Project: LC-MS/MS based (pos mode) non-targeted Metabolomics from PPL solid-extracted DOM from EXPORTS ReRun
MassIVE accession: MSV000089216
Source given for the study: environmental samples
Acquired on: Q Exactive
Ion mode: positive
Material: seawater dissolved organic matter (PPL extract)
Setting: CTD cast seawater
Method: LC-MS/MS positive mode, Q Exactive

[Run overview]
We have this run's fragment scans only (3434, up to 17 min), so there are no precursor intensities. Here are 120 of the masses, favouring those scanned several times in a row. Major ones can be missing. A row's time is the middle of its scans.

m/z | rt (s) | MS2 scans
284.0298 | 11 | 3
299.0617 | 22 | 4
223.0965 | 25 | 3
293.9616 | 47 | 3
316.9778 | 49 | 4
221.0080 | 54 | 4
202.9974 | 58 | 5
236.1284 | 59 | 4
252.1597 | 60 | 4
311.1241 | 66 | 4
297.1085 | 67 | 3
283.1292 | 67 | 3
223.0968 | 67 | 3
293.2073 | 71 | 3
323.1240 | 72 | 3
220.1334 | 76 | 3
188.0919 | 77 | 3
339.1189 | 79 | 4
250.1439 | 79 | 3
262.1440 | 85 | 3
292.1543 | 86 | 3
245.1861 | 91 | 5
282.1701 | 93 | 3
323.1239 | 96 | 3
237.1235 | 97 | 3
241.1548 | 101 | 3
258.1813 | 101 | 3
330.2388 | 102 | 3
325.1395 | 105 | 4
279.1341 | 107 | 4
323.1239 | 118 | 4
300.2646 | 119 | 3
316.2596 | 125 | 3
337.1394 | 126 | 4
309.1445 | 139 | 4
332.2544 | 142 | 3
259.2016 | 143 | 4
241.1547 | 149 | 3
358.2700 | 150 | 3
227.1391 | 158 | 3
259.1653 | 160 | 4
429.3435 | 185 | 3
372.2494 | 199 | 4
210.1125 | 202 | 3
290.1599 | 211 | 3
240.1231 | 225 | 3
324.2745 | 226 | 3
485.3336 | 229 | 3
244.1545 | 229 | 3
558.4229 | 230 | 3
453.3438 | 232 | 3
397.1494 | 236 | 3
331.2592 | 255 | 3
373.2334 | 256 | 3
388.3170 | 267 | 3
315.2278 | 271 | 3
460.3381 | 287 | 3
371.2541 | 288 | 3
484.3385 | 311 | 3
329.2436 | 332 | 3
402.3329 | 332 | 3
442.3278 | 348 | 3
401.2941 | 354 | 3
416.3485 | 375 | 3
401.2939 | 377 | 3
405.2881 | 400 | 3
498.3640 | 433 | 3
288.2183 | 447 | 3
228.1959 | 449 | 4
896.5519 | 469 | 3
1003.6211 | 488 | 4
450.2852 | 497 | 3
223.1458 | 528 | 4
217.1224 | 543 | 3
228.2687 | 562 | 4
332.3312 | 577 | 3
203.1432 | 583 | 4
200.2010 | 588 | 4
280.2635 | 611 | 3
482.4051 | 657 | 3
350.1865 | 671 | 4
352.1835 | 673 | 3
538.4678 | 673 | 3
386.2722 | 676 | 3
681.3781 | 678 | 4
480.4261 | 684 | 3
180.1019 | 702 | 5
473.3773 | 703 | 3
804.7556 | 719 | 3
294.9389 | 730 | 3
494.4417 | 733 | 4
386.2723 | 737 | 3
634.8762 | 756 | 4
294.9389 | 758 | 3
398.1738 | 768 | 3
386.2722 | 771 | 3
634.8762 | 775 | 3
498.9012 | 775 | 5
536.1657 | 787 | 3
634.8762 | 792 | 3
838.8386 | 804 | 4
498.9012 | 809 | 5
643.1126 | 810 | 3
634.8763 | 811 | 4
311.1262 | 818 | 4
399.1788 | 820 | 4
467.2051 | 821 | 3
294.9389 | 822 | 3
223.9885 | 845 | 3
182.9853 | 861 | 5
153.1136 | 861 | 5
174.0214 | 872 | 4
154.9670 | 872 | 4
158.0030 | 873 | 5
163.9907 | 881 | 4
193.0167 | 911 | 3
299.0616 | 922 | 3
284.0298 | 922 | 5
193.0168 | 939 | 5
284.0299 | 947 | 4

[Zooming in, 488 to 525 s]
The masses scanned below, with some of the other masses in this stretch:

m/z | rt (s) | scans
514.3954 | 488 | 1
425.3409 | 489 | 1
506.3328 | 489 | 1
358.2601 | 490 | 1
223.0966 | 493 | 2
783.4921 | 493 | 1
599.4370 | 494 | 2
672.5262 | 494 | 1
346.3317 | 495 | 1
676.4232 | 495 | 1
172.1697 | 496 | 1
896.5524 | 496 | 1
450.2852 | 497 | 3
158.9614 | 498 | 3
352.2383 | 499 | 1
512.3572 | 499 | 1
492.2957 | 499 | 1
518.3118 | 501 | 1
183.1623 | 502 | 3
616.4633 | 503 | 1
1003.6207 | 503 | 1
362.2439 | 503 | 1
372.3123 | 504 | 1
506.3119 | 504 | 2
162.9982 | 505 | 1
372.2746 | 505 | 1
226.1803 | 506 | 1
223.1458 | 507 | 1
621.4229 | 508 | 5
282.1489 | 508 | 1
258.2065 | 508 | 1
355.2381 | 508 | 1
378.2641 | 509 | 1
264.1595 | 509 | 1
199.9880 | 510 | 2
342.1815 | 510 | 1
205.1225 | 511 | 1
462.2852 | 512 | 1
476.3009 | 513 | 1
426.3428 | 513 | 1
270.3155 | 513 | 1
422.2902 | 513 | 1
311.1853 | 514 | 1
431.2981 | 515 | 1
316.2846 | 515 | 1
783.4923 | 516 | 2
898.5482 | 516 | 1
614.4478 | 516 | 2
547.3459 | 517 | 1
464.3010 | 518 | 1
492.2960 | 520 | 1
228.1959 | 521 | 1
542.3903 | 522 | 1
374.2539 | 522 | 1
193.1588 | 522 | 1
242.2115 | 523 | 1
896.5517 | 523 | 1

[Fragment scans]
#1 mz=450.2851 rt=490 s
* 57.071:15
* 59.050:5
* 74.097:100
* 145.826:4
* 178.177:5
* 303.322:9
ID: Candidate ion formulas, none certain: C25H40NO6+ 0.73. Assuming C25H40NO6+: assigned ions: 74.097 C4H12N+, 59.050 C3H7O+, 57.071 C4H9+.

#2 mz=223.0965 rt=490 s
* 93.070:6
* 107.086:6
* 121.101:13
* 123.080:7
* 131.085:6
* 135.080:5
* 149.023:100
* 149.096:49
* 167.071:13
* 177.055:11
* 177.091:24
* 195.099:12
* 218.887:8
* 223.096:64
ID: [M+H]+ of C12H14O4; best candidate, uncertain: Diethyl phthalate, CCOC(=O)c1ccccc1C(=O)OCC. Confidence 0.59.
Peaks:
93.070: C7H9+
107.086: C8H11+
121.101: C9H13+
123.080: C8H11O+
131.085: C10H11+ loss of C2H4O4
149.023: C8H5O3+ loss of C4H10O
149.096: C10H13O+ loss of C2H2O3
167.071: C9H11O3+ loss of C3H4O
177.055: C10H9O3+ loss of C2H6O
177.091: C11H13O2+ loss of CH2O2
223.096: C12H15O4+ precursor
Ranked candidates for C12H14O4 [M+H]+:
Diethyl phthalate, CCOC(=O)c1ccccc1C(=O)OCC (0.59)
not listed (0.41)

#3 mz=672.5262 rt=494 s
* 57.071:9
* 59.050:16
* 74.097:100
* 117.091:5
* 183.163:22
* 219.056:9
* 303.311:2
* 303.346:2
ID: Fragments with one fitting formula: 74.097 C4H12N+, 59.050 C3H7O+.

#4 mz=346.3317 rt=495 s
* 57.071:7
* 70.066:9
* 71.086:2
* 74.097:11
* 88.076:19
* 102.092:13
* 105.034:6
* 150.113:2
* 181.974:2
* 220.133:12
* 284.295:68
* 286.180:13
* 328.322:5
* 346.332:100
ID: Tentatively 2-[2-(2-hydroxyethoxy)ethyl-tetradecylamino]ethanol, CCCCCCCCCCCCCCN(CCO)CCOCCO or a related isomer (C20H43NO3, [M+H]+). Confidence 0.51.
Peaks:
57.071: C4H9+
70.066: C4H8N+
74.097: C4H12N+
88.076: C4H10NO+
102.092: C5H12NO+
284.295: C18H38NO+ loss of C2H6O2
328.322: C20H42NO2+ loss of H2O
346.332: C20H44NO3+ precursor

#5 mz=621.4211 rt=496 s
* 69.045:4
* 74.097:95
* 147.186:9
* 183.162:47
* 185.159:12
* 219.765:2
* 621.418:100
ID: Ion formula probably C30H62NaO11+. Another ion of the same compound would help confirm this. Much of the strong signal is not assigned to this ion.

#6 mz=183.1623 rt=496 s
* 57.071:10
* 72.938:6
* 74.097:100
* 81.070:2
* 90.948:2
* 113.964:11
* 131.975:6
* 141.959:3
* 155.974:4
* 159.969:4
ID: Fragments with one fitting formula: 74.097 C4H12N+.

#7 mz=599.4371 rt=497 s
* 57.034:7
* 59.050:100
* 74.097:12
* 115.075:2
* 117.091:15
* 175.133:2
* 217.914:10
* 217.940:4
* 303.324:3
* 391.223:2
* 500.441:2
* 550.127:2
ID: Likely PPG (10), CC(O)COC(C)COC(C)COC(C)COC(C)COC(C)COC(C)COC(C)COC(C)COC(C)CO or a close isomer (C30H62O11, [M+H]+). Confidence 0.84.
Peaks:
57.034: C3H5O+
59.050: C3H7O+
117.091: C6H13O2+
Ranked candidates for C30H62O11 [M+H]+:
PPG (10), CC(O)COC(C)COC(C)COC(C)COC(C)COC(C)COC(C)COC(C)COC(C)COC(C)CO (0.45)
CC(O)COC(C)COC(C)COC(C)COC(C)COCC(C)OCC(C)OCC(C)OCC(C)OCC(C)O (0.11)
not listed (0.44)

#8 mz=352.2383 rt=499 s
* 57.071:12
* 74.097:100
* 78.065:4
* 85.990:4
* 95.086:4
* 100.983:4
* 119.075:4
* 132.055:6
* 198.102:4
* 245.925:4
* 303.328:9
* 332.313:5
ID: Candidate ion formulas, none certain: C22H30N3O+ 0.51. The first would be C22H29N3O as [M+H]+. Assuming C22H30N3O+: peaks explained: 132.055 C7H6N3+, 74.097 C4H12N+, 57.071 C4H9+.

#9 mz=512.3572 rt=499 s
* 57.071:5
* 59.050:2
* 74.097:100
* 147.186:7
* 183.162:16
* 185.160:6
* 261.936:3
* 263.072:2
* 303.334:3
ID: Candidate ion formulas, none certain: C28H50NO7+ 0.10. Fragments with one fitting formula: 74.097 C4H12N+.

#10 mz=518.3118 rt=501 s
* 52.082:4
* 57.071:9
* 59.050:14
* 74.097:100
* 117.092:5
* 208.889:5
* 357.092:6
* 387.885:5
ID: Candidate ion formulas, none certain: C29H44NO7+ 0.57. Assuming C29H44NO7+: fragment formulas: 117.092 C6H13O2+, 74.097 C4H12N+, 59.050 C3H7O+, 57.071 C4H9+.

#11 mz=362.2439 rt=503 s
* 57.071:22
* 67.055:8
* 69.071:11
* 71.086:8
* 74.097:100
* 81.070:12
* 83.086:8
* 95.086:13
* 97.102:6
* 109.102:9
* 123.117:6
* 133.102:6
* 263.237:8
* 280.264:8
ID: Candidate ion formulas, none certain: C20H32N3O3+ 0.46. Fragments with one fitting formula: 133.102 C10H13+, 123.117 C9H15+, 109.102 C8H13+, 97.102 C7H13+, 95.086 C7H11+, 83.086 C6H11+, 81.070 C6H9+, 74.097 C4H12N+, 67.055 C5H7+.

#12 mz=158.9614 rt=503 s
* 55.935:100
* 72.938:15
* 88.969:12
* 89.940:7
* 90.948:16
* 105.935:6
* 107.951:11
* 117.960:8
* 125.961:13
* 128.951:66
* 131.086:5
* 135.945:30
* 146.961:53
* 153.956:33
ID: Reads as salt cluster ion. Confidence 0.80.

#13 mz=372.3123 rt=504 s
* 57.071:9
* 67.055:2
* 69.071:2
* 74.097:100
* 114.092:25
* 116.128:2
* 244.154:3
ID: Ion formula probably C21H42NO4+. Confidence 0.61.
Peaks:
57.071: C4H9+
74.097: C4H12N+
114.092: C6H12NO+

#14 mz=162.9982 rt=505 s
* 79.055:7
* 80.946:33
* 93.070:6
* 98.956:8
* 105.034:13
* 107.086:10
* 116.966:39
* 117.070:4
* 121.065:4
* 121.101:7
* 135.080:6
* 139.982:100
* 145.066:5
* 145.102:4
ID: Reads as inorganic or metal-containing ion. A better scan would help confirm this. Confidence 0.78.

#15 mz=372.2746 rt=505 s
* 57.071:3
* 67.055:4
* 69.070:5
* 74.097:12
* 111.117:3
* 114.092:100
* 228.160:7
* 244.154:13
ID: Composition C20H38NO5+; not identified further. Confidence 0.99. Class: Fatty Acyls.
Peaks:
67.055: C5H7+
69.070: C5H9+
74.097: C4H12N+
114.092: C6H12NO+
228.160: C12H22NO3+
244.154: C12H22NO4+

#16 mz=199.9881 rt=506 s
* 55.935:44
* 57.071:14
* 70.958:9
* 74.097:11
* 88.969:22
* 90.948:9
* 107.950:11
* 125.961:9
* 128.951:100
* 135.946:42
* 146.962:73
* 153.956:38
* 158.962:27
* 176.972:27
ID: Reads as inorganic or metal-containing ion. Confidence 0.80.

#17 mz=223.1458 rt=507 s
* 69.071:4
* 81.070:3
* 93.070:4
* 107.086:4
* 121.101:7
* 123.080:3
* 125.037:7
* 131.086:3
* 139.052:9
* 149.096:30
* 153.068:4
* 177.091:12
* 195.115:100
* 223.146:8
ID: Likely formula C10H23O3P ([M+H]+, ion C10H24O3P+). Confidence 0.96.
Peaks:
107.086: C8H11+
121.101: C9H13+
125.037: C3H10O3P+ loss of C7H14
139.052: C4H12O3P+ loss of C6H12
195.115: C8H20O3P+ loss of C2H4
223.146: C10H24O3P+ precursor
Ranked candidates for C10H23O3P [M+H]+:
ethoxy(octyl)phosphinic acid, CCCCCCCCP(=O)(O)OCC (0.34)
not listed (0.66)

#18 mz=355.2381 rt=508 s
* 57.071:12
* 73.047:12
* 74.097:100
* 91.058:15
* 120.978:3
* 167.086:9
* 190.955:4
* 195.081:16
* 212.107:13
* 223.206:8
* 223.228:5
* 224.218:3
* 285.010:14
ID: Composition C22H31N2O2+; not identified further. Confidence 0.98.
Peaks:
57.071: C4H9+
74.097: C4H12N+
167.086: C13H11+
195.081: C14H11O+
212.107: C14H14NO+
223.206: C15H27O+

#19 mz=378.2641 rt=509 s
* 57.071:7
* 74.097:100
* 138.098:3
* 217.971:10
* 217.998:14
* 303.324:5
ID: Composition C22H36NO4+; not identified further. Confidence 1.00.
Peaks:
57.071: C4H9+
74.097: C4H12N+
Ranked candidates for C22H35NO4 [M+H]+:
p-nitrophenyl palmitate, CCCCCCCCCCCCCCCC(=O)Oc1ccc([N+](=O)[O-])cc1 (0.08)
pentadecyl 4-nitrobenzoate, CCCCCCCCCCCCCCCOC(=O)c1ccc([N+](=O)[O-])cc1 (0.03)
not listed (0.89)

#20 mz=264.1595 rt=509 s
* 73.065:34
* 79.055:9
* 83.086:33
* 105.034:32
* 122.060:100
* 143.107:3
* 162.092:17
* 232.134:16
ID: Composition C15H22NO3+; not identified further. Confidence 1.00.
Peaks:
73.065: C4H9O+
79.055: C6H7+
83.086: C6H11+
105.034: C7H5O+
122.060: C7H8NO+
162.092: C10H12NO+
232.134: C14H18NO2+ loss of CH4O

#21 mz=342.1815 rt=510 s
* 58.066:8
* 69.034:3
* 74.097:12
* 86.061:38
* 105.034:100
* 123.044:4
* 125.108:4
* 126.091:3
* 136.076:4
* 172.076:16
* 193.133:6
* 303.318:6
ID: Level 4: C19H23N3O3 | [M+H]+.
Peaks:
58.066: C3H8N+
74.097: C4H12N+
86.061: C4H8NO+
105.034: C7H5O+
172.076: C11H10NO+
193.133: C11H17N2O+

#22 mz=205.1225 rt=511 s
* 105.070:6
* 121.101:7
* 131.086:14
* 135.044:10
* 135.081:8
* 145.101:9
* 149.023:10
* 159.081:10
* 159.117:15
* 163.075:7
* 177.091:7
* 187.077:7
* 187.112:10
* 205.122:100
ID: Composition C13H17O2+; not identified further. Confidence 0.98.
Peaks:
105.070: C8H9+
121.101: C9H13+ loss of C4H4O2
131.086: C10H11+ loss of C3H6O2
135.044: C8H7O2+ loss of C5H10
135.081: C9H11O+ loss of C4H6O
159.081: C11H11O+ loss of C2H6O
159.117: C12H15+ loss of CH2O2
163.075: C10H11O2+ loss of C3H6
177.091: C11H13O2+ loss of C2H4
187.112: C13H15O+ loss of H2O
205.122: C13H17O2+ precursor
Ranked candidates for C13H16O2 [M+H]+:
10-methylidenetricyclo[7.2.1.01,6]dodecane-2,8-dione, C=C1CC23CC1C(=O)CC2CCCC3=O (0.17)
8a-prop-2-enyl-3,4,7,8-tetrahydro-2H-naphthalene-1,6-dione, C=CCC12CCC(=O)C=C1CCCC2=O (0.07)
C#CC1(O)CCCC2=CC(=O)CCC21C (0.06)
not listed (0.70)

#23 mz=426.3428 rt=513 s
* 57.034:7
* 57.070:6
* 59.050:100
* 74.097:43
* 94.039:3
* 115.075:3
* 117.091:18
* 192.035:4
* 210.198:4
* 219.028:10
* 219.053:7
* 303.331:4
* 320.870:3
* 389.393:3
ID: Fragments with one fitting formula: 117.091 C6H13O2+, 74.097 C4H12N+, 57.070 C4H9+.

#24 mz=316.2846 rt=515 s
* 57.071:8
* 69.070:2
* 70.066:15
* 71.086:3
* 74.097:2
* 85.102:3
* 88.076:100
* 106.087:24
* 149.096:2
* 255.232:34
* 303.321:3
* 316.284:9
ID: Likely formula C18H37NO3 ([M+H]+, ion C18H38NO3+). Confidence 0.96.
Peaks:
57.071: C4H9+
70.066: C4H8N+
88.076: C4H10NO+
106.087: C4H12NO2+
255.232: C16H31O2+ loss of C2H7NO
316.284: C18H38NO3+ precursor
Ranked candidates for C18H37NO3 [M+H]+:
N,N-bis(2-hydroxyethyl)tetradecanamide, CCCCCCCCCCCCCC(=O)N(CCO)CCO (0.57)
not listed (0.43)

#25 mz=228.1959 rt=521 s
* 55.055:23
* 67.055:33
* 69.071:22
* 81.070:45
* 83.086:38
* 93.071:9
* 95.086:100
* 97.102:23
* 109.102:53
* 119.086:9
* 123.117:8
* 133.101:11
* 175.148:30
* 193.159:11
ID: Composition C13H26NO2+; not identified further. Confidence 1.00. Class: Fatty Acyls.
Peaks:
55.055: C4H7+
67.055: C5H7+
69.071: C5H9+
81.070: C6H9+
83.086: C6H11+
93.071: C7H9+
95.086: C7H11+
97.102: C7H13+
109.102: C8H13+
119.086: C9H11+
123.117: C9H15+
133.101: C10H13+
175.148: C13H19+ loss of 2 H2O + NH3
193.159: C13H21O+ loss of H2O + NH3

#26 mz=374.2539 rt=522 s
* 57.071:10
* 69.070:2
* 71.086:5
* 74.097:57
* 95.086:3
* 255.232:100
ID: Ion formula probably C19H36NO6+. Confidence 0.82.
Peaks:
57.071: C4H9+
71.086: C5H11+
74.097: C4H12N+
255.232: C16H31O2+

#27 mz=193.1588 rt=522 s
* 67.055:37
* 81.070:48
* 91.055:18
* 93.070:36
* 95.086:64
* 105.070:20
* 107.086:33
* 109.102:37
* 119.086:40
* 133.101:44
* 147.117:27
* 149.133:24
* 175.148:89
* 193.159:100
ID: Composition C13H21O+; not identified further. Possibly formed in the source. Confidence 1.00.
Peaks:
67.055: C5H7+
81.070: C6H9+
91.055: C7H7+
93.070: C7H9+
95.086: C7H11+ loss of C6H10O
105.070: C8H9+ loss of C5H12O
107.086: C8H11+ loss of C5H10O
109.102: C8H13+ loss of C5H8O
119.086: C9H11+ loss of C4H10O
133.101: C10H13+ loss of C3H8O
147.117: C11H15+ loss of C2H6O
149.133: C11H17+ loss of C2H4O
175.148: C13H19+ loss of H2O
193.159: C13H21O+ precursor

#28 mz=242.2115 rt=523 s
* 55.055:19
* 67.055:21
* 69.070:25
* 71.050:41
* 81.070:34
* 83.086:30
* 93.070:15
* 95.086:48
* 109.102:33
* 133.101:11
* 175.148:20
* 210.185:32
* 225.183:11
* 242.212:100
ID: Likely formula C14H27NO2 ([M+H]+, ion C14H28NO2+). Confidence 0.75.
Peaks:
55.055: C4H7+
67.055: C5H7+
69.070: C5H9+
71.050: C4H7O+
81.070: C6H9+
83.086: C6H11+
93.070: C7H9+
95.086: C7H11+
109.102: C8H13+
133.101: C10H13+
175.148: C13H19+
210.185: C13H24NO+ loss of CH4O
242.212: C14H28NO2+ precursor
Ranked candidates for C14H27NO2 [M+H]+:
methyl (Z)-13-aminotridec-8-enoate, COC(=O)CCCCCCC=CCCCCN (0.41)
not listed (0.59)

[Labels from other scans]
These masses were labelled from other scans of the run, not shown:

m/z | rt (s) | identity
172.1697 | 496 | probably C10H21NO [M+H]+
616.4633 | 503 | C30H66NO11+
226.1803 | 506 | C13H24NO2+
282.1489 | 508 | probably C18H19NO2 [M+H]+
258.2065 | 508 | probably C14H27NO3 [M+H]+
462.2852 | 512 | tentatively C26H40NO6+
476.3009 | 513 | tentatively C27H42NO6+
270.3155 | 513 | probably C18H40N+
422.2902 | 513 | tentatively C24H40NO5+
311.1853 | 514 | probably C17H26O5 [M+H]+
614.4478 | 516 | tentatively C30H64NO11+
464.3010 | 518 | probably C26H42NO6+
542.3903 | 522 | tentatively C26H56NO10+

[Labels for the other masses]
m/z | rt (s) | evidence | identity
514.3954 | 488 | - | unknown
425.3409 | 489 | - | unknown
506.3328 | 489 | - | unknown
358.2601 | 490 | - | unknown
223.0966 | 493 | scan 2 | tentatively Diethyl phthalate, C12H14O4 [M+H]+, usually a lab contaminant
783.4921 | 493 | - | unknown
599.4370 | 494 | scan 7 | likely PPG (10) or an isomer, C30H62O11 [M+H]+, usually a lab contaminant
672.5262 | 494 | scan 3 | unknown
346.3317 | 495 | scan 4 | tentatively 2-[2-(2-hydroxyethoxy)ethyl-tetradecylamino]ethanol or an isomer, C20H43NO3 [M+H]+, usually a lab contaminant
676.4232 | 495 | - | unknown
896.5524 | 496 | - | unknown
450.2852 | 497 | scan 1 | unknown
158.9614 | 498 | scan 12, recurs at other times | probably a salt cluster ion (perhaps background, or a peak's tail)
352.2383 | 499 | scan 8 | unknown
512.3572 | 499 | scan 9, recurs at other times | unknown (perhaps background, or a peak's tail)
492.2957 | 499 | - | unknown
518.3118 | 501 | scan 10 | unknown
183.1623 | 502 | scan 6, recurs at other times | unknown (perhaps background, or a peak's tail)
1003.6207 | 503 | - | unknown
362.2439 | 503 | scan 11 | unknown
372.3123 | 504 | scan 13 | tentatively C21H42NO4+
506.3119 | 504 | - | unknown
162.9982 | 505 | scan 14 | probably an inorganic or metal-containing ion
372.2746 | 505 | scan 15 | C20H38NO5+
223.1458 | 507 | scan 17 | probably C10H23O3P [M+H]+
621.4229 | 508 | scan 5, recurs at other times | tentatively C30H62NaO11+ (the spectrum may be mixed) (perhaps background, or a peak's tail)
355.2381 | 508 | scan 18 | C22H31N2O2+
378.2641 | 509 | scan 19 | C22H36NO4+
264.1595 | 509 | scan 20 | C15H22NO3+
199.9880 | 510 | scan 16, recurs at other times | probably an inorganic or metal-containing ion (perhaps background, or a peak's tail)
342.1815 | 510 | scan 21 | probably C19H23N3O3 [M+H]+
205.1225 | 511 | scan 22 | C13H17O2+
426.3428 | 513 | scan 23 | unknown
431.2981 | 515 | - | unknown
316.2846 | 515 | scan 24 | probably C18H37NO3 [M+H]+
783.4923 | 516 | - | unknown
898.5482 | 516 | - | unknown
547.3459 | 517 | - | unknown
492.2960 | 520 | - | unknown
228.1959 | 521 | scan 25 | C13H26NO2+
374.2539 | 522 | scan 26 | tentatively C19H36NO6+
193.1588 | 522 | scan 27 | C13H21O+
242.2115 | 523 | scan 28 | probably C14H27NO2 [M+H]+
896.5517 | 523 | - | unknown